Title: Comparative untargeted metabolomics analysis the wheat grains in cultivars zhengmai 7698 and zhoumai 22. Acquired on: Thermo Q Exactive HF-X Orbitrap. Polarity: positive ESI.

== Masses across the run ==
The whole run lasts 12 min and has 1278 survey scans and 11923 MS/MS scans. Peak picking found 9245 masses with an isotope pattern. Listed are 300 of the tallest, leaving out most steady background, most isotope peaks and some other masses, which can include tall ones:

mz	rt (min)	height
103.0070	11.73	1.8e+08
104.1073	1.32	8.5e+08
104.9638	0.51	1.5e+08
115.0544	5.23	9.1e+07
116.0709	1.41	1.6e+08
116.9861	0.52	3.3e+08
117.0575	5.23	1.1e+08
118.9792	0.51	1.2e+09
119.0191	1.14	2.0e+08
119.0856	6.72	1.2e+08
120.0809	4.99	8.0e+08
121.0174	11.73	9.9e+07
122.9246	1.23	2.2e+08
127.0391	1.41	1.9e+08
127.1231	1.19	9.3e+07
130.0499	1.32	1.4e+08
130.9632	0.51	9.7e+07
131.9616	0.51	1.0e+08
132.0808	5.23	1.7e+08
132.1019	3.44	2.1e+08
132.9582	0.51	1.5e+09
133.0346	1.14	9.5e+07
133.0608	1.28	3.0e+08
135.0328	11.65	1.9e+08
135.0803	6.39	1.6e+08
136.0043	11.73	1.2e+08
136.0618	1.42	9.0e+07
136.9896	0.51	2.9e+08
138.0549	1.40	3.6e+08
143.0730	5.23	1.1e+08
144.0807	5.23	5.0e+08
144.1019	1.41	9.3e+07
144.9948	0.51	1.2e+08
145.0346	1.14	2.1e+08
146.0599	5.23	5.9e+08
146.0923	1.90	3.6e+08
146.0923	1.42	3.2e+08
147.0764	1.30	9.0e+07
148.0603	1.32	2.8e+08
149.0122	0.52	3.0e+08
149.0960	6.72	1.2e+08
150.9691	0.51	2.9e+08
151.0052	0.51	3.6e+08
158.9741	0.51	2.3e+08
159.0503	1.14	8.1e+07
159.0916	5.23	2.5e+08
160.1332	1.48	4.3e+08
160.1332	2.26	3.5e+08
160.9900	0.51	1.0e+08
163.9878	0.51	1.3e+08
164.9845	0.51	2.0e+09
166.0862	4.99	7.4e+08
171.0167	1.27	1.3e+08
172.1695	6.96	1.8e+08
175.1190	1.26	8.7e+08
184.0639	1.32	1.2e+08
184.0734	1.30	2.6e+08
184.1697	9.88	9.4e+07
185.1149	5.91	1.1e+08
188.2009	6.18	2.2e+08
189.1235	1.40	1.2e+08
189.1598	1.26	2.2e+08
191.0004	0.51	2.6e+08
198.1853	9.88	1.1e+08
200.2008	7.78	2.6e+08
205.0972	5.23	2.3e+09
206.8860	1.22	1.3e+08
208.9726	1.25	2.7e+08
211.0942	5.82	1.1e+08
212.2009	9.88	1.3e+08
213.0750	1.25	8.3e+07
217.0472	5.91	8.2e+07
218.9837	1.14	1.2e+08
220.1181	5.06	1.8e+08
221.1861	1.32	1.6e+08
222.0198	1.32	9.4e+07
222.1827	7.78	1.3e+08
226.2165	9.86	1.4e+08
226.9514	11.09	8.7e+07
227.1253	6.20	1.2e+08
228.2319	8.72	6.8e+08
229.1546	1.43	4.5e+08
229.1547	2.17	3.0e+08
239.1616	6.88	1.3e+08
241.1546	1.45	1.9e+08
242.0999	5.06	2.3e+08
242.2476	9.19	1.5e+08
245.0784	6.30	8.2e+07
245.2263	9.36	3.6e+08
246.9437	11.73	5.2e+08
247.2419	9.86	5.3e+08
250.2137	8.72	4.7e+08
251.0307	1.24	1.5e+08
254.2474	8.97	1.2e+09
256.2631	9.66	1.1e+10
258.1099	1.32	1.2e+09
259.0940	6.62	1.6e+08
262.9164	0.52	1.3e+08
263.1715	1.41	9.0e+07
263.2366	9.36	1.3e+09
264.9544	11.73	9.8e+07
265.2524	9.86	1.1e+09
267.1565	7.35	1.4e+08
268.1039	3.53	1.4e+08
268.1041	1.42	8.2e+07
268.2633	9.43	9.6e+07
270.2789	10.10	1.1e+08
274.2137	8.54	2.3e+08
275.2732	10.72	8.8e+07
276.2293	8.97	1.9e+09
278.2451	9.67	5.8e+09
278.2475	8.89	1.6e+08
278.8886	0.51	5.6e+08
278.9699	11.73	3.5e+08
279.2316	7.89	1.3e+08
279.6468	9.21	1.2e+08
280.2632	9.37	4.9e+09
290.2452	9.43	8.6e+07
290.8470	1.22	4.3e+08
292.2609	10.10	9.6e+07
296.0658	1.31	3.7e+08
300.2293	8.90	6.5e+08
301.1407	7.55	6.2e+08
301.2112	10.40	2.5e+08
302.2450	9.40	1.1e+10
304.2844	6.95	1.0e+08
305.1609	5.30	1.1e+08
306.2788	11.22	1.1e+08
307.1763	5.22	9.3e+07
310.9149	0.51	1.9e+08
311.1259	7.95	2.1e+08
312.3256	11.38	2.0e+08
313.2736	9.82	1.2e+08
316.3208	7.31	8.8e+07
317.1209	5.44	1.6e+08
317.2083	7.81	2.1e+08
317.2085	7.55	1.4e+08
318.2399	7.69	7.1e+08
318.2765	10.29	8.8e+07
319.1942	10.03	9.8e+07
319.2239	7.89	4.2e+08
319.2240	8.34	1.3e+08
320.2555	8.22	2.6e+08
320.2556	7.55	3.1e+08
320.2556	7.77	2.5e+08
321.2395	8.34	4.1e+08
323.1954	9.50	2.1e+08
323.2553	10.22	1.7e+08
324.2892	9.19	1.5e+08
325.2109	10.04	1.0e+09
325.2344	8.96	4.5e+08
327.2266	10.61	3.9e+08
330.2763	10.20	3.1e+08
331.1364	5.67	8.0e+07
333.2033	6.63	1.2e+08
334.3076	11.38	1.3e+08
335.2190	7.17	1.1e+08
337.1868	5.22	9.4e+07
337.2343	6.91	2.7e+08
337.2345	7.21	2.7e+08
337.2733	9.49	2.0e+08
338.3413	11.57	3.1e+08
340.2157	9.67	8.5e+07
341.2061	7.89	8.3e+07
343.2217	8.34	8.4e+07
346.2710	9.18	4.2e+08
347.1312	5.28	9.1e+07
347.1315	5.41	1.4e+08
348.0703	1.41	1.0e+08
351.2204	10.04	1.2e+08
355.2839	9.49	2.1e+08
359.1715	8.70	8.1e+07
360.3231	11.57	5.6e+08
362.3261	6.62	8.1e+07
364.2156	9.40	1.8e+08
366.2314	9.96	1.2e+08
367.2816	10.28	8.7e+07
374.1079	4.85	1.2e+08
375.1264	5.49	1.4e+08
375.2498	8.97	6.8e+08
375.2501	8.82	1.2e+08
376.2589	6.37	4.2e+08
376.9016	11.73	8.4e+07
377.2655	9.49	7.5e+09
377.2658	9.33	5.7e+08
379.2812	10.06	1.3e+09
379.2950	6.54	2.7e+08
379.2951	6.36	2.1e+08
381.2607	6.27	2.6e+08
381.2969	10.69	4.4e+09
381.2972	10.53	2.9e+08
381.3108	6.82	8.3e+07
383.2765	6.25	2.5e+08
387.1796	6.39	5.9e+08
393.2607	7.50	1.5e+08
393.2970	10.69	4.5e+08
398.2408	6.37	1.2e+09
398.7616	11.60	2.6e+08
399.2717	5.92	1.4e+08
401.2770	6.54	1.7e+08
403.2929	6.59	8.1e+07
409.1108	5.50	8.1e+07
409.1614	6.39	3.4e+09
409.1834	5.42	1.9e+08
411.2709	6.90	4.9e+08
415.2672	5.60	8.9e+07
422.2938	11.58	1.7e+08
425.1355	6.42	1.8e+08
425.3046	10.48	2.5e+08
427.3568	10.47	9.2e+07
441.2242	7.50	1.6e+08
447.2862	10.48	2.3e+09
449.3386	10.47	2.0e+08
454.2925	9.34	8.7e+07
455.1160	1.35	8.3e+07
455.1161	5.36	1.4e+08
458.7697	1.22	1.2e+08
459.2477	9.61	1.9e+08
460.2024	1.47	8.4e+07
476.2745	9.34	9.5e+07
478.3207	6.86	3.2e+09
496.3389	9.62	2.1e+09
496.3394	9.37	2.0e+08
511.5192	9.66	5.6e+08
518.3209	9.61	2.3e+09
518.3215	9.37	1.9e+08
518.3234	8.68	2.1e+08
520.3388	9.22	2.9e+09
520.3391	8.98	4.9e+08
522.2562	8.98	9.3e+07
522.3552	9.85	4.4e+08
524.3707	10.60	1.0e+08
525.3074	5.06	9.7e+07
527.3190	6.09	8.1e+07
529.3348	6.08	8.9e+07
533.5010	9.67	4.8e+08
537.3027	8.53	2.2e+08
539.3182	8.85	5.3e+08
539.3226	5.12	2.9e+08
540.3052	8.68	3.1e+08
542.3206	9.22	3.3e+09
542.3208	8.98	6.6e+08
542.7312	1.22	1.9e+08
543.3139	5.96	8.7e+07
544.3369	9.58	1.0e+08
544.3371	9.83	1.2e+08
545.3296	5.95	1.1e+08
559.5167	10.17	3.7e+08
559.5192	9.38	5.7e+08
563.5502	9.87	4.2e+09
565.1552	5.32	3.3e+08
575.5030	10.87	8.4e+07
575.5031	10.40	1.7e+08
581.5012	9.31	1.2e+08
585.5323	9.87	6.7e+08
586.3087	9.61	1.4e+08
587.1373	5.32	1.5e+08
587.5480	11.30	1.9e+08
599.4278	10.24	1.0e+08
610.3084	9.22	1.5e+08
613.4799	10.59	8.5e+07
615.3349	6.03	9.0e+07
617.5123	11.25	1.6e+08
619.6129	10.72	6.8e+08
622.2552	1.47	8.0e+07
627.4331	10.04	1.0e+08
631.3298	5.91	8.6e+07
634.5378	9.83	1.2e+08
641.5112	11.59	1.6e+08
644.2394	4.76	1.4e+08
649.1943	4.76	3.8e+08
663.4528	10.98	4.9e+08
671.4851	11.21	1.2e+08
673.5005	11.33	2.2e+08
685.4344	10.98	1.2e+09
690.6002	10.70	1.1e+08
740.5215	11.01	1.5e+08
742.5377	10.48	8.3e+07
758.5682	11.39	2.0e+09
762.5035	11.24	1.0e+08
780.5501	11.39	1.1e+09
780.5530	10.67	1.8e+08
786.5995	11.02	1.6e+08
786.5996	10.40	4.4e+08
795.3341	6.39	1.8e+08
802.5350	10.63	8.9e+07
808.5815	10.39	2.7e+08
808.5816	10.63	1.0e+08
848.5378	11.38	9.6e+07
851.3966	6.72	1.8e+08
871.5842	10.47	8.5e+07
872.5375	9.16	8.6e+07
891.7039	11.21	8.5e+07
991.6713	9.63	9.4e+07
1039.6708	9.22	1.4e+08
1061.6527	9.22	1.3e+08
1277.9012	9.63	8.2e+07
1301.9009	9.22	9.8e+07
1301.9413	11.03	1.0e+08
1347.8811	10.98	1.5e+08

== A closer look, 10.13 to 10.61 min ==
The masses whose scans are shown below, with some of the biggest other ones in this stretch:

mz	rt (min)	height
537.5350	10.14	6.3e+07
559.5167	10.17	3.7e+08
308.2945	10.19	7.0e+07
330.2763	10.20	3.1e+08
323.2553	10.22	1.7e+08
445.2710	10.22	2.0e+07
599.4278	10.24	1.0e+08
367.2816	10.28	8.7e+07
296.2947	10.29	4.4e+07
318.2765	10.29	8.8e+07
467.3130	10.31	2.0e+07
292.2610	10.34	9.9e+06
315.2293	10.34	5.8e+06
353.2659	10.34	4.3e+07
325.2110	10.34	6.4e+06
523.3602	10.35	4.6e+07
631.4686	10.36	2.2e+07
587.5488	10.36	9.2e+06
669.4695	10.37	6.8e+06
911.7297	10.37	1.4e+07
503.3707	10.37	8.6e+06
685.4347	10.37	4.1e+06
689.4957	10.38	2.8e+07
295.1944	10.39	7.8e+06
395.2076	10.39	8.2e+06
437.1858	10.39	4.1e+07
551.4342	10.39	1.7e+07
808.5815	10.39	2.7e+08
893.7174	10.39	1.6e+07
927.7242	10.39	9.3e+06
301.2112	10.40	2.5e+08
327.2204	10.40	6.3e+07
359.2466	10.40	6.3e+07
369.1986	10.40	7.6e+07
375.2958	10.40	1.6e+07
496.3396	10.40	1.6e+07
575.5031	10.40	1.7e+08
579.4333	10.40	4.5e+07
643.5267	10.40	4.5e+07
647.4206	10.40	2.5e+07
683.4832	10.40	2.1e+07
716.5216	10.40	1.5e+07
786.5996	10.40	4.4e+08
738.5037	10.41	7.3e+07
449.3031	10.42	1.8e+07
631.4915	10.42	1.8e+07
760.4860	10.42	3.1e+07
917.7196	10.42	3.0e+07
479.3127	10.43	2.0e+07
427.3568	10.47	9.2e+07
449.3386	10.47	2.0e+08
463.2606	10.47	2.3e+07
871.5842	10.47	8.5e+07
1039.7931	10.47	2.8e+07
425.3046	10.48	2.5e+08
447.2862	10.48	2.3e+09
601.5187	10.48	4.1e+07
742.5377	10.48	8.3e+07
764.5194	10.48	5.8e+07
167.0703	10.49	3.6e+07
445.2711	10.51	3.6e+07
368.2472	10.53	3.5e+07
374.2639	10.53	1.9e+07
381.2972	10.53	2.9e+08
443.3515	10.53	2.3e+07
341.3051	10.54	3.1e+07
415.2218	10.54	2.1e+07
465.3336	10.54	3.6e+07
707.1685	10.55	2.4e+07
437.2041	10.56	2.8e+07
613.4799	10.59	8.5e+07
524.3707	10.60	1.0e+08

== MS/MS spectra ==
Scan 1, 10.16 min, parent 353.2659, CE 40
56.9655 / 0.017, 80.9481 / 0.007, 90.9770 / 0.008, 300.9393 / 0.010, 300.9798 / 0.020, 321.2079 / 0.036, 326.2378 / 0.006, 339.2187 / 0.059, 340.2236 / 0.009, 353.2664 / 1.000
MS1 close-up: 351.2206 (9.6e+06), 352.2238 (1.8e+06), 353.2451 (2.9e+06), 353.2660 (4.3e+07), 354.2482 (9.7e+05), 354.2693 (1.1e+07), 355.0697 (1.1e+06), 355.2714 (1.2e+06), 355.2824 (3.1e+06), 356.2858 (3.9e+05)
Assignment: Best ion formula, uncertain: C19H38NaO4+. A better scan would help confirm this.

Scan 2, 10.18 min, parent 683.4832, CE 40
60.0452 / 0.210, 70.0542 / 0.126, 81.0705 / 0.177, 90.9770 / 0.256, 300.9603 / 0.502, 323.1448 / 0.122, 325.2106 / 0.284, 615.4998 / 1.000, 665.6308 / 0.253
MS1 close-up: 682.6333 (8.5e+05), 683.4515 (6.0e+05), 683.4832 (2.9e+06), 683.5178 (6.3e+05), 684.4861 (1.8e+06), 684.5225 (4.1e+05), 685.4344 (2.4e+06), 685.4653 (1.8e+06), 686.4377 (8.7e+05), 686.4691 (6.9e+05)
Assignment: Small ions: 81.0705 C6H9+, 60.0452 C2H6NO+.

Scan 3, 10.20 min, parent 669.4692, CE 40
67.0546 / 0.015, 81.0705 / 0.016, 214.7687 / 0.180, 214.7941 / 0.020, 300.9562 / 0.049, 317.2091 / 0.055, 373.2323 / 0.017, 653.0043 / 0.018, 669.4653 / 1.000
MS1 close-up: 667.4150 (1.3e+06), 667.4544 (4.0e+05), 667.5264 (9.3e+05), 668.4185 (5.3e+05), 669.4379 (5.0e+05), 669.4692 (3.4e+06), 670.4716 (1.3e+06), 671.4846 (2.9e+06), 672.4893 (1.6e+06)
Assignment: Small ions: 81.0705 C6H9+, 67.0546 C5H7+.

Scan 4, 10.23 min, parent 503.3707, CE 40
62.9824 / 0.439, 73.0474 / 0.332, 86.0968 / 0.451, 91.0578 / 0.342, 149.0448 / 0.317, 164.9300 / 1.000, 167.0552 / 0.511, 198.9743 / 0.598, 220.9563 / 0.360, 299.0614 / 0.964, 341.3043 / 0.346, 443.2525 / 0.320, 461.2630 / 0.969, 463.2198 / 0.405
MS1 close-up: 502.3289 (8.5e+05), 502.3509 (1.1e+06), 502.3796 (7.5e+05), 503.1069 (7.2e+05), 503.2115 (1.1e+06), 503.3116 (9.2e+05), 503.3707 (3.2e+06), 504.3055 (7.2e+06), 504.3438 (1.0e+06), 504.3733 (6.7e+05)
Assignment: Small ions: 86.0968 C5H12N+. The spectrum may be mixed.

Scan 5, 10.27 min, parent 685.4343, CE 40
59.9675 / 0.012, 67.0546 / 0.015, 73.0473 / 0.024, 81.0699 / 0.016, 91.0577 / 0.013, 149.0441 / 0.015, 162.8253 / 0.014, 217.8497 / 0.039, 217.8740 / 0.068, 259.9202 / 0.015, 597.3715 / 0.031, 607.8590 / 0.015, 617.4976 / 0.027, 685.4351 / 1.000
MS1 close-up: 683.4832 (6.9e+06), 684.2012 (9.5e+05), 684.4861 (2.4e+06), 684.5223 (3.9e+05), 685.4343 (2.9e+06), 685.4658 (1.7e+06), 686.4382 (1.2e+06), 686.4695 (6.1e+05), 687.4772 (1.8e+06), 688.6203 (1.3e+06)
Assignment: Small ions: 81.0699 C6H9+, 67.0546 C5H7+.

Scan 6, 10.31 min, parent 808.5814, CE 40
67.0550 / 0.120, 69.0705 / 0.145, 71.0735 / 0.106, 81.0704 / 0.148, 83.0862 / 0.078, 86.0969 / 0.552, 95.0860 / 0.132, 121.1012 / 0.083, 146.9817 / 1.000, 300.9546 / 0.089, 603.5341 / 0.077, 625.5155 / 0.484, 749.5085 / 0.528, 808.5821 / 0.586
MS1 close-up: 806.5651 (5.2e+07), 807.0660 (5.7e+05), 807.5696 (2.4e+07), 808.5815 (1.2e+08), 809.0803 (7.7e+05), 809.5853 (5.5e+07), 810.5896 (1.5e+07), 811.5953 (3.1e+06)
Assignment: Best ion formula, uncertain: C44H84NNaO8P+. Likely class: Glycerophospholipids.
Peak assignments:
- m/z 67.0550 C5H7+
- m/z 69.0705 C5H9+
- m/z 81.0704 C6H9+
- m/z 83.0862 C6H11+
- m/z 86.0969 C5H12N+
- m/z 95.0860 C7H11+
- m/z 121.1012 C9H13+
- m/z 146.9817 C2H5NaO4P+
- m/z 749.5085 C41H75NaO8P+ loss of C3H9N
- m/z 808.5821 precursor

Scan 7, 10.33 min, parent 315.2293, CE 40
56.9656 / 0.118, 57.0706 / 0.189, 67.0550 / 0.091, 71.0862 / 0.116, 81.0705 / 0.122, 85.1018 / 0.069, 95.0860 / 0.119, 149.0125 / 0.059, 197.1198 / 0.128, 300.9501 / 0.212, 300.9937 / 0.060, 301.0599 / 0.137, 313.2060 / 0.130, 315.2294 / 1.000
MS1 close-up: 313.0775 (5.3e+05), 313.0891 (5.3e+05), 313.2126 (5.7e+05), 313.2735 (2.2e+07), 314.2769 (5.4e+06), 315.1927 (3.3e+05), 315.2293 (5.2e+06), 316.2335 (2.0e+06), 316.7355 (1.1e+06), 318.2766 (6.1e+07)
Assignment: Ion formula C19H32NaO2+; adduct and structure open. Another ion of the same compound would help confirm this.

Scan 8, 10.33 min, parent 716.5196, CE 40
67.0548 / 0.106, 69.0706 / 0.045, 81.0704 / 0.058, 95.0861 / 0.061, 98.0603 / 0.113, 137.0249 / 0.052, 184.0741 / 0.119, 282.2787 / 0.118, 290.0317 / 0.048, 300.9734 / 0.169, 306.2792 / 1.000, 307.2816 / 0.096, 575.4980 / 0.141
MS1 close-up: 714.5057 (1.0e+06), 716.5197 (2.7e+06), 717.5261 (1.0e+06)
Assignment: Best ion formula, uncertain: C39H75NO8P+. Likely class: Glycerophospholipids.
Peak assignments:
- m/z 67.0548 C5H7+
- m/z 69.0706 C5H9+
- m/z 81.0704 C6H9+
- m/z 95.0861 C7H11+
- m/z 98.0603 C5H8NO+
- m/z 184.0741 C5H15NO4P+
- m/z 282.2787 C18H36NO+
- m/z 306.2792 C20H36NO+

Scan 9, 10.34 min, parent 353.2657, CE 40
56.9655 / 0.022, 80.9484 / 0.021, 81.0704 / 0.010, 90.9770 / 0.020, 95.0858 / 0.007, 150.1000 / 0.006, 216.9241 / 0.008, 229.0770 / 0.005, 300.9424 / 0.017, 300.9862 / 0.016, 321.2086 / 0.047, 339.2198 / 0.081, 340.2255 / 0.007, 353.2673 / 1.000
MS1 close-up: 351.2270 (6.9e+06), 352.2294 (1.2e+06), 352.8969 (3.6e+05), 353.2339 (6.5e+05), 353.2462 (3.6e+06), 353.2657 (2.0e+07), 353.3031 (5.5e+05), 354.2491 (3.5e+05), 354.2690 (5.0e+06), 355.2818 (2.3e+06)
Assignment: Best ion formula, uncertain: C19H38NaO4+.

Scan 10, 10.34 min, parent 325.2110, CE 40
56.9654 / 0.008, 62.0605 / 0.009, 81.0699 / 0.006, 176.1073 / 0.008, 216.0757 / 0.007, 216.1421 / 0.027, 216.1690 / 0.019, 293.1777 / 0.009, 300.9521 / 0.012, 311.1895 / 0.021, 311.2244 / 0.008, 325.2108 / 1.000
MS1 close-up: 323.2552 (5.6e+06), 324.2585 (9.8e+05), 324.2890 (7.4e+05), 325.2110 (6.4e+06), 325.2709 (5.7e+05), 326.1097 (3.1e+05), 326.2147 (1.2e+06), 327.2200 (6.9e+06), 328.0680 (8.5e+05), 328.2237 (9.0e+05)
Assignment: Small ions: 81.0699 C6H9+, 62.0605 C2H8NO+.

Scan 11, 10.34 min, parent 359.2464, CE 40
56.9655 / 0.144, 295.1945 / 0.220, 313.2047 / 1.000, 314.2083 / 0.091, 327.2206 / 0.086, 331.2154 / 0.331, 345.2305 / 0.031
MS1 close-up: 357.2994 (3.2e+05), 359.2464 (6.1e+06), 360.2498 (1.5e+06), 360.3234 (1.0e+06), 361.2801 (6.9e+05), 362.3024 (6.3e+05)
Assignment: Neutral losses: C2H4 to 331.2154, C2H6O to 313.2047.

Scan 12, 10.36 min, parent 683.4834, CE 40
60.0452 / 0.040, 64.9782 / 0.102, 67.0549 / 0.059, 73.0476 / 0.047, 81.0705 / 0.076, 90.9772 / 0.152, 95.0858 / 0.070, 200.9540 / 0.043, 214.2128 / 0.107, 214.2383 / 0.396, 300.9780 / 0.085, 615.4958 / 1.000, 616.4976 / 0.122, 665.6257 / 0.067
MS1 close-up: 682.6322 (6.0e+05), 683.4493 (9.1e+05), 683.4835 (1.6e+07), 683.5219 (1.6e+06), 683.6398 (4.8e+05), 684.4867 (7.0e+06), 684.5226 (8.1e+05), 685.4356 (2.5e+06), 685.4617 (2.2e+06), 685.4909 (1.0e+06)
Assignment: Small ions: 95.0858 C7H11+, 81.0705 C6H9+, 67.0549 C5H7+.

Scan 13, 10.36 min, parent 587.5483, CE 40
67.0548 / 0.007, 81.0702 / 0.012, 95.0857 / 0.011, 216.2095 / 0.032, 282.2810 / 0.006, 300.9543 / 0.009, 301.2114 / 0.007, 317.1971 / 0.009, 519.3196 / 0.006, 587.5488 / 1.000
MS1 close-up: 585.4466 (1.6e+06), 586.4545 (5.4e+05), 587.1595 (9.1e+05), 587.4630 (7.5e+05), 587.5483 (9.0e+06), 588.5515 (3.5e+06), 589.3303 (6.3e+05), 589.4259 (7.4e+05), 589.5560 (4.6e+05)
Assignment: Ion C36H72N2NaO2+, likely [M+Na]+ of C36H72N2O2; structure open. Another ion of the same compound would help confirm this.
Peak assignments:
- m/z 67.0548 C5H7+
- m/z 81.0702 C6H9+
- m/z 95.0857 C7H11+
- m/z 282.2810 C18H36NO+
- m/z 587.5488 precursor

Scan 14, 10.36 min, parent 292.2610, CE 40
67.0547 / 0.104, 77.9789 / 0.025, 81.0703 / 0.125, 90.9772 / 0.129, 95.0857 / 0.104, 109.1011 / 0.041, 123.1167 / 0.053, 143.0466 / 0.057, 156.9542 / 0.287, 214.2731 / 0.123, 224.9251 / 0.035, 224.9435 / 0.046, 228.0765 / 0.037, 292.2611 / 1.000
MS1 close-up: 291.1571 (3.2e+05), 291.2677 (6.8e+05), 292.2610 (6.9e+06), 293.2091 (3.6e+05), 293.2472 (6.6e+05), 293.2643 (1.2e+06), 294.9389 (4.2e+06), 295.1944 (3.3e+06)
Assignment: Ion formula C17H35NNaO+; adduct and structure open. Another ion of the same compound would help confirm this.

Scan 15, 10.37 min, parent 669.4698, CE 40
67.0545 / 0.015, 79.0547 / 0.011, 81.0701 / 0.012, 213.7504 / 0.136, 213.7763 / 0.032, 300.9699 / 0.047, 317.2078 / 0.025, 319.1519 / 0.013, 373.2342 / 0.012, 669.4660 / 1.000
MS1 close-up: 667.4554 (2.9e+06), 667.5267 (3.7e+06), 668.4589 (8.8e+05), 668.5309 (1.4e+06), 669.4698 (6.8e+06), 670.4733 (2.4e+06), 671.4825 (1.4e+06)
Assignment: Small ions: 81.0701 C6H9+, 79.0547 C6H7+, 67.0545 C5H7+.

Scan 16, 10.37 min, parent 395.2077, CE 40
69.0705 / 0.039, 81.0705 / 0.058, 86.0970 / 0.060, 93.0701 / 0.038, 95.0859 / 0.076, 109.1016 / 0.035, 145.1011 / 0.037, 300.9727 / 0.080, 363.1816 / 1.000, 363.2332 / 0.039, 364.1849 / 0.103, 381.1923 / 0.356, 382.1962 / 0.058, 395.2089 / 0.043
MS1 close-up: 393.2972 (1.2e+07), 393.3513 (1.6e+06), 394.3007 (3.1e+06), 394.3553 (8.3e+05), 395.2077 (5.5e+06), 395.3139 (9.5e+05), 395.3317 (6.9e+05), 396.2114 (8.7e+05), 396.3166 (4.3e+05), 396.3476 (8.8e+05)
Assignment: Neutral losses: CH4O to 363.1816. Small ions: 95.0859 C7H11+, 86.0970 C5H12N+, 81.0705 C6H9+.

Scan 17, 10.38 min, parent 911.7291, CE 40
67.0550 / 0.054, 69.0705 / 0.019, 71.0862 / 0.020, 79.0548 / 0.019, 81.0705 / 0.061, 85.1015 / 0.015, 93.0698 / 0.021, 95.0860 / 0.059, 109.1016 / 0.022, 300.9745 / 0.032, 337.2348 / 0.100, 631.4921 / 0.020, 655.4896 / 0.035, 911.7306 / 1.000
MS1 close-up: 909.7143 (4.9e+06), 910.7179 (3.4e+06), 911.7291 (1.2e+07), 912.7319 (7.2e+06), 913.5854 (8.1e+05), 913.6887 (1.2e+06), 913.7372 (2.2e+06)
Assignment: Best ion formula, uncertain: C55H100NaO8+.
Peak assignments:
- m/z 67.0550 C5H7+
- m/z 69.0705 C5H9+
- m/z 71.0862 C5H11+
- m/z 79.0548 C6H7+
- m/z 81.0705 C6H9+
- m/z 85.1015 C6H13+
- m/z 93.0698 C7H9+
- m/z 95.0860 C7H11+
- m/z 109.1016 C8H13+
- m/z 337.2348 C18H34NaO4+
- m/z 655.4896 C39H68NaO6+
- m/z 911.7306 precursor

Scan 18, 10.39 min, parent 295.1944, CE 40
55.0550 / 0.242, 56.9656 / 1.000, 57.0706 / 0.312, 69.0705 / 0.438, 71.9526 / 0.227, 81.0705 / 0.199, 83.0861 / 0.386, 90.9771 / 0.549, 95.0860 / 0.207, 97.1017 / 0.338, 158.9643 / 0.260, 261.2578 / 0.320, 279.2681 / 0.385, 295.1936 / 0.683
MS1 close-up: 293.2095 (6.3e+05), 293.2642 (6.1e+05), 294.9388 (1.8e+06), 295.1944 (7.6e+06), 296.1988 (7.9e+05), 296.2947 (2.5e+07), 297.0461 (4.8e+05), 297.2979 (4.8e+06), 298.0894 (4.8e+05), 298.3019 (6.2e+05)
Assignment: Small ions: 97.1017 C7H13+, 95.0860 C7H11+, 83.0861 C6H11+, 81.0705 C6H9+, 69.0705 C5H9+, 57.0706 C4H9+, 55.0550 C4H7+.

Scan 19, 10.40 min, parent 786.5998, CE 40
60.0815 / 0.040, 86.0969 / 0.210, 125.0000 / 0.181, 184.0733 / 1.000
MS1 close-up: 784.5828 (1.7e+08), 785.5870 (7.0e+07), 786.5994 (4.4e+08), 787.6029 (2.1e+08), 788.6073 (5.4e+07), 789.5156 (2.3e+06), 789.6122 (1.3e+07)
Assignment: Fragments are those of a phosphatidylcholine. Mass fits PC 36:2, C44H84NO8P, as [M+H]+. Only the total of carbons and double bonds is known.
Peak assignments:
- m/z 60.0815 C3H10N+
- m/z 86.0969 C5H12N+
- m/z 125.0000 C2H6O4P+
- m/z 184.0733 C5H15NO4P+

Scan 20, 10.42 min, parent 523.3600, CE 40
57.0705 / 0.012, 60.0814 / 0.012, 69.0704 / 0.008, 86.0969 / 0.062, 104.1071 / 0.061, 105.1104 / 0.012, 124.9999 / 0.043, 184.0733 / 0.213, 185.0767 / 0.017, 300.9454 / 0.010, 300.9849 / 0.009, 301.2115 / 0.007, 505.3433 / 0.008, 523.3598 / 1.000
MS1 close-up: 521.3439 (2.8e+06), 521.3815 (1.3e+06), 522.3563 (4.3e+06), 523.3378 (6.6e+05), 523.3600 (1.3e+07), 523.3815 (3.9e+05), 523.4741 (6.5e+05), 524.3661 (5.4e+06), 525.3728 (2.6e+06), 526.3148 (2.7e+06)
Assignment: Small ions: 104.1071 C5H14NO+, 86.0969 C5H12N+, 60.0814 C3H10N+, 57.0705 C4H9+. Possible markers: 104.1071 (choline).

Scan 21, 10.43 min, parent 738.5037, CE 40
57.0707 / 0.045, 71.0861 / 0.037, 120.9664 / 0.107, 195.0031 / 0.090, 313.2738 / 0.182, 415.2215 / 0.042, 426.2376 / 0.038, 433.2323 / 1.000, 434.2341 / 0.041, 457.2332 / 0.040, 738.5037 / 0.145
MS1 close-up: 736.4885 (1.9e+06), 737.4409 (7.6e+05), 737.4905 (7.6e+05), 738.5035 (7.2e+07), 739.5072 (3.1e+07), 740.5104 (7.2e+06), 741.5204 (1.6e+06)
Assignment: Comes out with scan 8, and together they fit one molecule, C39H74NO8P, as [M+H]+ there and [M+Na]+ here. Likely LNAPE 16:0/N-18:2, CCCCCC=CCC=CCCCCCCCC(=O)NCCOP(=O)(O)OCC(O)COC(=O)CCCCCCCCCCCCCCC or a close isomer (C39H74NO8P, [M+Na]+). Likely class: Glycerophospholipids.
Peak assignments:
- m/z 57.0707 C4H9+
- m/z 195.0031 C3H9NaO6P+
- m/z 313.2738 C19H37O3+
- m/z 433.2323 C19H39NaO7P+
- m/z 738.5037 precursor

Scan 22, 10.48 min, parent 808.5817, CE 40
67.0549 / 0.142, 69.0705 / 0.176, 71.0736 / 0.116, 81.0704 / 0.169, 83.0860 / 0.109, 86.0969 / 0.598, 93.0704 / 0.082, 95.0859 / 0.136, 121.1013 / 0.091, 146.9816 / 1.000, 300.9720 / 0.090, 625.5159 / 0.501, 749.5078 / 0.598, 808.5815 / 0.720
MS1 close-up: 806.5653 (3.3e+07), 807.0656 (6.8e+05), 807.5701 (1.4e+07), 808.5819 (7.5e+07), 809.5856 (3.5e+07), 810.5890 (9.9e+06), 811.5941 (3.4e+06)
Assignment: Comes out with scan 19, and together they fit one molecule, C44H84NO8P, as [M+H]+ there and [M+Na]+ here. The ion is then C44H84NNaO8P+.
Peak assignments:
- m/z 67.0549 C5H7+
- m/z 69.0705 C5H9+
- m/z 81.0704 C6H9+
- m/z 83.0860 C6H11+
- m/z 86.0969 C5H12N+
- m/z 93.0704 C7H9+
- m/z 95.0859 C7H11+
- m/z 121.1013 C9H13+
- m/z 146.9816 C2H5NaO4P+
- m/z 749.5078 C41H75NaO8P+ loss of C3H9N
- m/z 808.5815 precursor

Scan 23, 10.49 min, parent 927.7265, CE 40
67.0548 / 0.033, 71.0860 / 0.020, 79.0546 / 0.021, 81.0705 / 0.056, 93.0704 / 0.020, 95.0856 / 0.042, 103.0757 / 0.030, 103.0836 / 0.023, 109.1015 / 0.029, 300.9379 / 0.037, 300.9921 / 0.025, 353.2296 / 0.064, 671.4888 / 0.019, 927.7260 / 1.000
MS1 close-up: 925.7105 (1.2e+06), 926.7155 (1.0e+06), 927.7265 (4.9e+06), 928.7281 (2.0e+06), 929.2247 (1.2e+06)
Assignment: Ion C55H100NaO9+, likely [M+Na]+ of C55H100O9; structure open.
Peak assignments:
- m/z 67.0548 C5H7+
- m/z 71.0860 C5H11+
- m/z 79.0546 C6H7+
- m/z 81.0705 C6H9+
- m/z 93.0704 C7H9+
- m/z 95.0856 C7H11+
- m/z 103.0757 C5H11O2+
- m/z 109.1015 C8H13+
- m/z 353.2296 C18H34NaO5+
- m/z 671.4888 C39H68NaO7+
- m/z 927.7260 precursor

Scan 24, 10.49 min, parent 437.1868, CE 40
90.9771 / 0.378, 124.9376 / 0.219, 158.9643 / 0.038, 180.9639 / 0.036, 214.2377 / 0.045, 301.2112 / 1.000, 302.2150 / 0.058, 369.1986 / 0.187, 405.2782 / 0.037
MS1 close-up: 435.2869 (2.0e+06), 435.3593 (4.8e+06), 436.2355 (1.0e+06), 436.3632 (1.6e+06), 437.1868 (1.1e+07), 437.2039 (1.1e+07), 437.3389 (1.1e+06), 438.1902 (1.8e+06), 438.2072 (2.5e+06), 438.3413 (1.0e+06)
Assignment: Candidate ion formulas, none certain: C18H34N2O6PS+, score 0.32. The spectrum may be mixed.

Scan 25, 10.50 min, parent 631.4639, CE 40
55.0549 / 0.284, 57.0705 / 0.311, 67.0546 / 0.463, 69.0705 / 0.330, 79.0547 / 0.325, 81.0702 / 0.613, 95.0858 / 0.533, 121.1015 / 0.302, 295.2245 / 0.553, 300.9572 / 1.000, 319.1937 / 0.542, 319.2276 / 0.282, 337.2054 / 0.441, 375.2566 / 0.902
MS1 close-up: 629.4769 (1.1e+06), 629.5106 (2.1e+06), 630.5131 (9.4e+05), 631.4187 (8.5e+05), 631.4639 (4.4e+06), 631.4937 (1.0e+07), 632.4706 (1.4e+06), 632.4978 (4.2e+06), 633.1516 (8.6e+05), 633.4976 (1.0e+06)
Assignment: Small ions: 121.1015 C9H13+, 95.0858 C7H11+, 81.0702 C6H9+, 79.0547 C6H7+, 69.0705 C5H9+, 67.0546 C5H7+, 57.0705 C4H9+, 55.0549 C4H7+. The spectrum may be mixed.

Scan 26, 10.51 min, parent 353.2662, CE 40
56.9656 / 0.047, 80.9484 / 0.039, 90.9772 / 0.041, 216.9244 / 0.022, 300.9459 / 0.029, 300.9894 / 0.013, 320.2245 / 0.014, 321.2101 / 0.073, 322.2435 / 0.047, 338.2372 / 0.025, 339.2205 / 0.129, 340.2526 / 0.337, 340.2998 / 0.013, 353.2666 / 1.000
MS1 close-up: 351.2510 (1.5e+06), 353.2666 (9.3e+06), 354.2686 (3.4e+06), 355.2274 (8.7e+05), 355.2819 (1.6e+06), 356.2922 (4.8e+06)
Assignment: Best ion formula, uncertain: C19H38NaO4+. A better scan would help confirm this.

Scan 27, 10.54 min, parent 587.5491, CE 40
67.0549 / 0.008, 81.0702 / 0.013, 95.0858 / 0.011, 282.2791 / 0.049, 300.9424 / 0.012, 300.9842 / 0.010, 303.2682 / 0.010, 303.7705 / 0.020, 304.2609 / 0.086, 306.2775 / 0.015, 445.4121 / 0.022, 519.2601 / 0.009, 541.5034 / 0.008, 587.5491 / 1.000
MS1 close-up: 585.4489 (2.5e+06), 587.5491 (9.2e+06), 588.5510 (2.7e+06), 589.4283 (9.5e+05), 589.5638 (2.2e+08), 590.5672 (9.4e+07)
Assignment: Ion C36H72N2NaO2+, likely [M+Na]+ of C36H72N2O2; structure open. Another ion of the same compound would help confirm this.
Peak assignments:
- m/z 67.0549 C5H7+
- m/z 81.0702 C6H9+
- m/z 95.0858 C7H11+
- m/z 282.2791 C18H36NO+
- m/z 303.2682 C21H35O+
- m/z 304.2609 C18H35NNaO+
- m/z 306.2775 C18H37NNaO+
- m/z 445.4121 C27H54N2NaO+ loss of C9H18O
- m/z 587.5491 precursor

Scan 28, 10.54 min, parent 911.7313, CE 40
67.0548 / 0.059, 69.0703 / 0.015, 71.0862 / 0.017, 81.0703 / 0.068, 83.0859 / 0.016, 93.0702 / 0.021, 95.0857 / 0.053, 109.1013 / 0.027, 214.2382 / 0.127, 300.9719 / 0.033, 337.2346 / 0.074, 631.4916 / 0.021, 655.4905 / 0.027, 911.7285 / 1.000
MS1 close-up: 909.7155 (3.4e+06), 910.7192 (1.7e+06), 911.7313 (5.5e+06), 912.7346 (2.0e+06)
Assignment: Best ion formula, uncertain: C55H100NaO8+.
Peak assignments:
- m/z 67.0548 C5H7+
- m/z 69.0703 C5H9+
- m/z 71.0862 C5H11+
- m/z 81.0703 C6H9+
- m/z 83.0859 C6H11+
- m/z 93.0702 C7H9+
- m/z 95.0857 C7H11+
- m/z 109.1013 C8H13+
- m/z 337.2346 C18H34NaO4+
- m/z 631.4916 C37H68NaO6+
- m/z 655.4905 C39H68NaO6+
- m/z 911.7285 precursor

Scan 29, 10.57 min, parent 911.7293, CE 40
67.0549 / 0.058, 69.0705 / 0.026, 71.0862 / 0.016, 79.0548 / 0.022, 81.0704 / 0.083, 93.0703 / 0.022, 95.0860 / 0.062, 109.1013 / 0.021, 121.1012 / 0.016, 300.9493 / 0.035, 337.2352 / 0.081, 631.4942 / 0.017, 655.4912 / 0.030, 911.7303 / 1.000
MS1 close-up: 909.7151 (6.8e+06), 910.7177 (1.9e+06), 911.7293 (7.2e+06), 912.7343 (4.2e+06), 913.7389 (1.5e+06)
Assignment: Best ion formula, uncertain: C55H100NaO8+.
Peak assignments:
- m/z 67.0549 C5H7+
- m/z 69.0705 C5H9+
- m/z 71.0862 C5H11+
- m/z 79.0548 C6H7+
- m/z 81.0704 C6H9+
- m/z 93.0703 C7H9+
- m/z 95.0860 C7H11+
- m/z 109.1013 C8H13+
- m/z 121.1012 C9H13+
- m/z 337.2352 C18H34NaO4+
- m/z 655.4912 C39H68NaO6+
- m/z 911.7303 precursor

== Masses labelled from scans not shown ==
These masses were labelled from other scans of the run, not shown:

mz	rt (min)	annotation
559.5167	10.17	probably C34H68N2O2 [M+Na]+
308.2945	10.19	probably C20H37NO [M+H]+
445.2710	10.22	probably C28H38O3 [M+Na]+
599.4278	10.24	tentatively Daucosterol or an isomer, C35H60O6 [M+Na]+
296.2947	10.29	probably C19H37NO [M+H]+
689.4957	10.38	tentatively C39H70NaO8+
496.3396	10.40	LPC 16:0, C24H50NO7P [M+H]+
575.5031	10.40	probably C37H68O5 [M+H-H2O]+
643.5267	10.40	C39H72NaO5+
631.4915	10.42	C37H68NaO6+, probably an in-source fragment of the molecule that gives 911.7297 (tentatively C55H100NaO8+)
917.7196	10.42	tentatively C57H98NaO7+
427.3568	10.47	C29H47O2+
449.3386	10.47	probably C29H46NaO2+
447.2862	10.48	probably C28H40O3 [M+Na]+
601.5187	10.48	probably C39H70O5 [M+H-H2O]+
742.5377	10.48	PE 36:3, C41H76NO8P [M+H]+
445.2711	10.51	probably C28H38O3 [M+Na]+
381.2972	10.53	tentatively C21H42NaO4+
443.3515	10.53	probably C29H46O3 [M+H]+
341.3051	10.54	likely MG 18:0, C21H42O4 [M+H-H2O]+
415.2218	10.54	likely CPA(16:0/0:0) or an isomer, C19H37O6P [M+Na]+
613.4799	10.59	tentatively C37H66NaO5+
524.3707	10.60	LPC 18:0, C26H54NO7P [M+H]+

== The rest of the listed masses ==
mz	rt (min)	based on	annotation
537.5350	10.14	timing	probably [M+H]+ of the molecule that gives 559.5167 (C34H68N2O2)
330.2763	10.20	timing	probably [M+Na]+ of the molecule that gives 308.2945 (C20H37NO)
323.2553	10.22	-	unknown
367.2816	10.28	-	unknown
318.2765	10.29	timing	probably [M+Na]+ of the molecule that gives 296.2947 (C19H37NO)
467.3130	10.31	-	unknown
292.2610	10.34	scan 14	probably C17H35NNaO+
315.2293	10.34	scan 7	probably C19H32NaO2+
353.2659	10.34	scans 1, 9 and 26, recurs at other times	tentatively C19H38NaO4+ (perhaps background, or a peak's tail)
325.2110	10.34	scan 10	unknown
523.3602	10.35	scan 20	unknown
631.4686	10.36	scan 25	unknown
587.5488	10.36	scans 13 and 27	probably C36H72N2O2 [M+Na]+
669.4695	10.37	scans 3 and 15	unknown
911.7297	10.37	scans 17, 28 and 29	tentatively C55H100NaO8+
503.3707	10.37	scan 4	unknown
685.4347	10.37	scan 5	unknown
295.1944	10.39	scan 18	unknown
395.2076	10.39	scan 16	unknown
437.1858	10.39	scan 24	unknown
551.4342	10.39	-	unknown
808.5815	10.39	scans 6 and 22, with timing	probably [M+Na]+ of the molecule that gives 786.5996 (PC 36:2)
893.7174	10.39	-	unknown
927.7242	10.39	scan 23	probably C55H100O9 [M+Na]+
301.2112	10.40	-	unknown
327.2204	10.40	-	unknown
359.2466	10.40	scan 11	unknown
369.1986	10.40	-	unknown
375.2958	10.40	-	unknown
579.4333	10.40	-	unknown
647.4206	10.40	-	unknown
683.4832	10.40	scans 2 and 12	unknown
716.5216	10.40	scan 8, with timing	probably [M+H]+ of the molecule that gives 738.5037 (likely LNAPE 16:0/N-18:2 or an isomer)
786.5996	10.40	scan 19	PC 36:2, C44H84NO8P [M+H]+
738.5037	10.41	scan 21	likely LNAPE 16:0/N-18:2 or an isomer, C39H74NO8P [M+Na]+
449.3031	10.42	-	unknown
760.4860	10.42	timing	probably [M+2Na-H]+ of the molecule that gives 738.5037 (likely LNAPE 16:0/N-18:2 or an isomer)
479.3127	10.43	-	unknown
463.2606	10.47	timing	probably [M+K]+ of the molecule that gives 447.2862 (C28H40O3)
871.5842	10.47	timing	probably [2M+Na]+ of the molecule that gives 447.2862 (C28H40O3)
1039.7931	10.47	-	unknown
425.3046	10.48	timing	probably [M+H]+ of the molecule that gives 447.2862 (C28H40O3)
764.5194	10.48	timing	probably [M+Na]+ of the molecule that gives 742.5377 (PE 36:3)
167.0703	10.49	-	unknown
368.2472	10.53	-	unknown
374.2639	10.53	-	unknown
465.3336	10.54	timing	probably [M+Na]+ of the molecule that gives 443.3515 (C29H46O3)
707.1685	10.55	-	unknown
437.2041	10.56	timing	probably [M+2Na-H]+ of the molecule that gives 415.2218 (likely CPA(16:0/0:0) or an isomer)

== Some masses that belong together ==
- At 10.17 min, 2 masses probably come from one molecule, C34H68N2O2: 559.5167 [M+Na]+ and 537.5350 [M+H]+.
- At 10.19 min, 2 masses probably come from one molecule, C20H37NO: 308.2945 [M+H]+ and 330.2763 [M+Na]+.
- At 10.29 min, 2 masses probably come from one molecule, C19H37NO: 296.2947 [M+H]+ and 318.2765 [M+Na]+.
- At 10.40 min, 2 masses probably come from one molecule, PC 36:2 (C44H84NO8P): 786.5996 [M+H]+ and 808.5815 [M+Na]+.
- At 10.41 min, 3 masses probably come from one molecule, likely LNAPE 16:0/N-18:2 or an isomer (C39H74NO8P): 738.5037 [M+Na]+, 716.5216 [M+H]+ and 760.4860 [M+2Na-H]+.
- At 10.48 min, 2 masses probably come from one molecule, PE 36:3 (C41H76NO8P): 742.5377 [M+H]+ and 764.5194 [M+Na]+.
- At 10.48 min, 4 masses probably come from one molecule, C28H40O3: 447.2862 [M+Na]+, 425.3046 [M+H]+, 463.2606 [M+K]+ and 871.5842 [2M+Na]+.
- At 10.53 min, 2 masses probably come from one molecule, C29H46O3: 443.3515 [M+H]+ and 465.3336 [M+Na]+.
- At 10.54 min, 2 masses probably come from one molecule, likely CPA(16:0/0:0) or an isomer (C19H37O6P): 415.2218 [M+Na]+ and 437.2041 [M+2Na-H]+.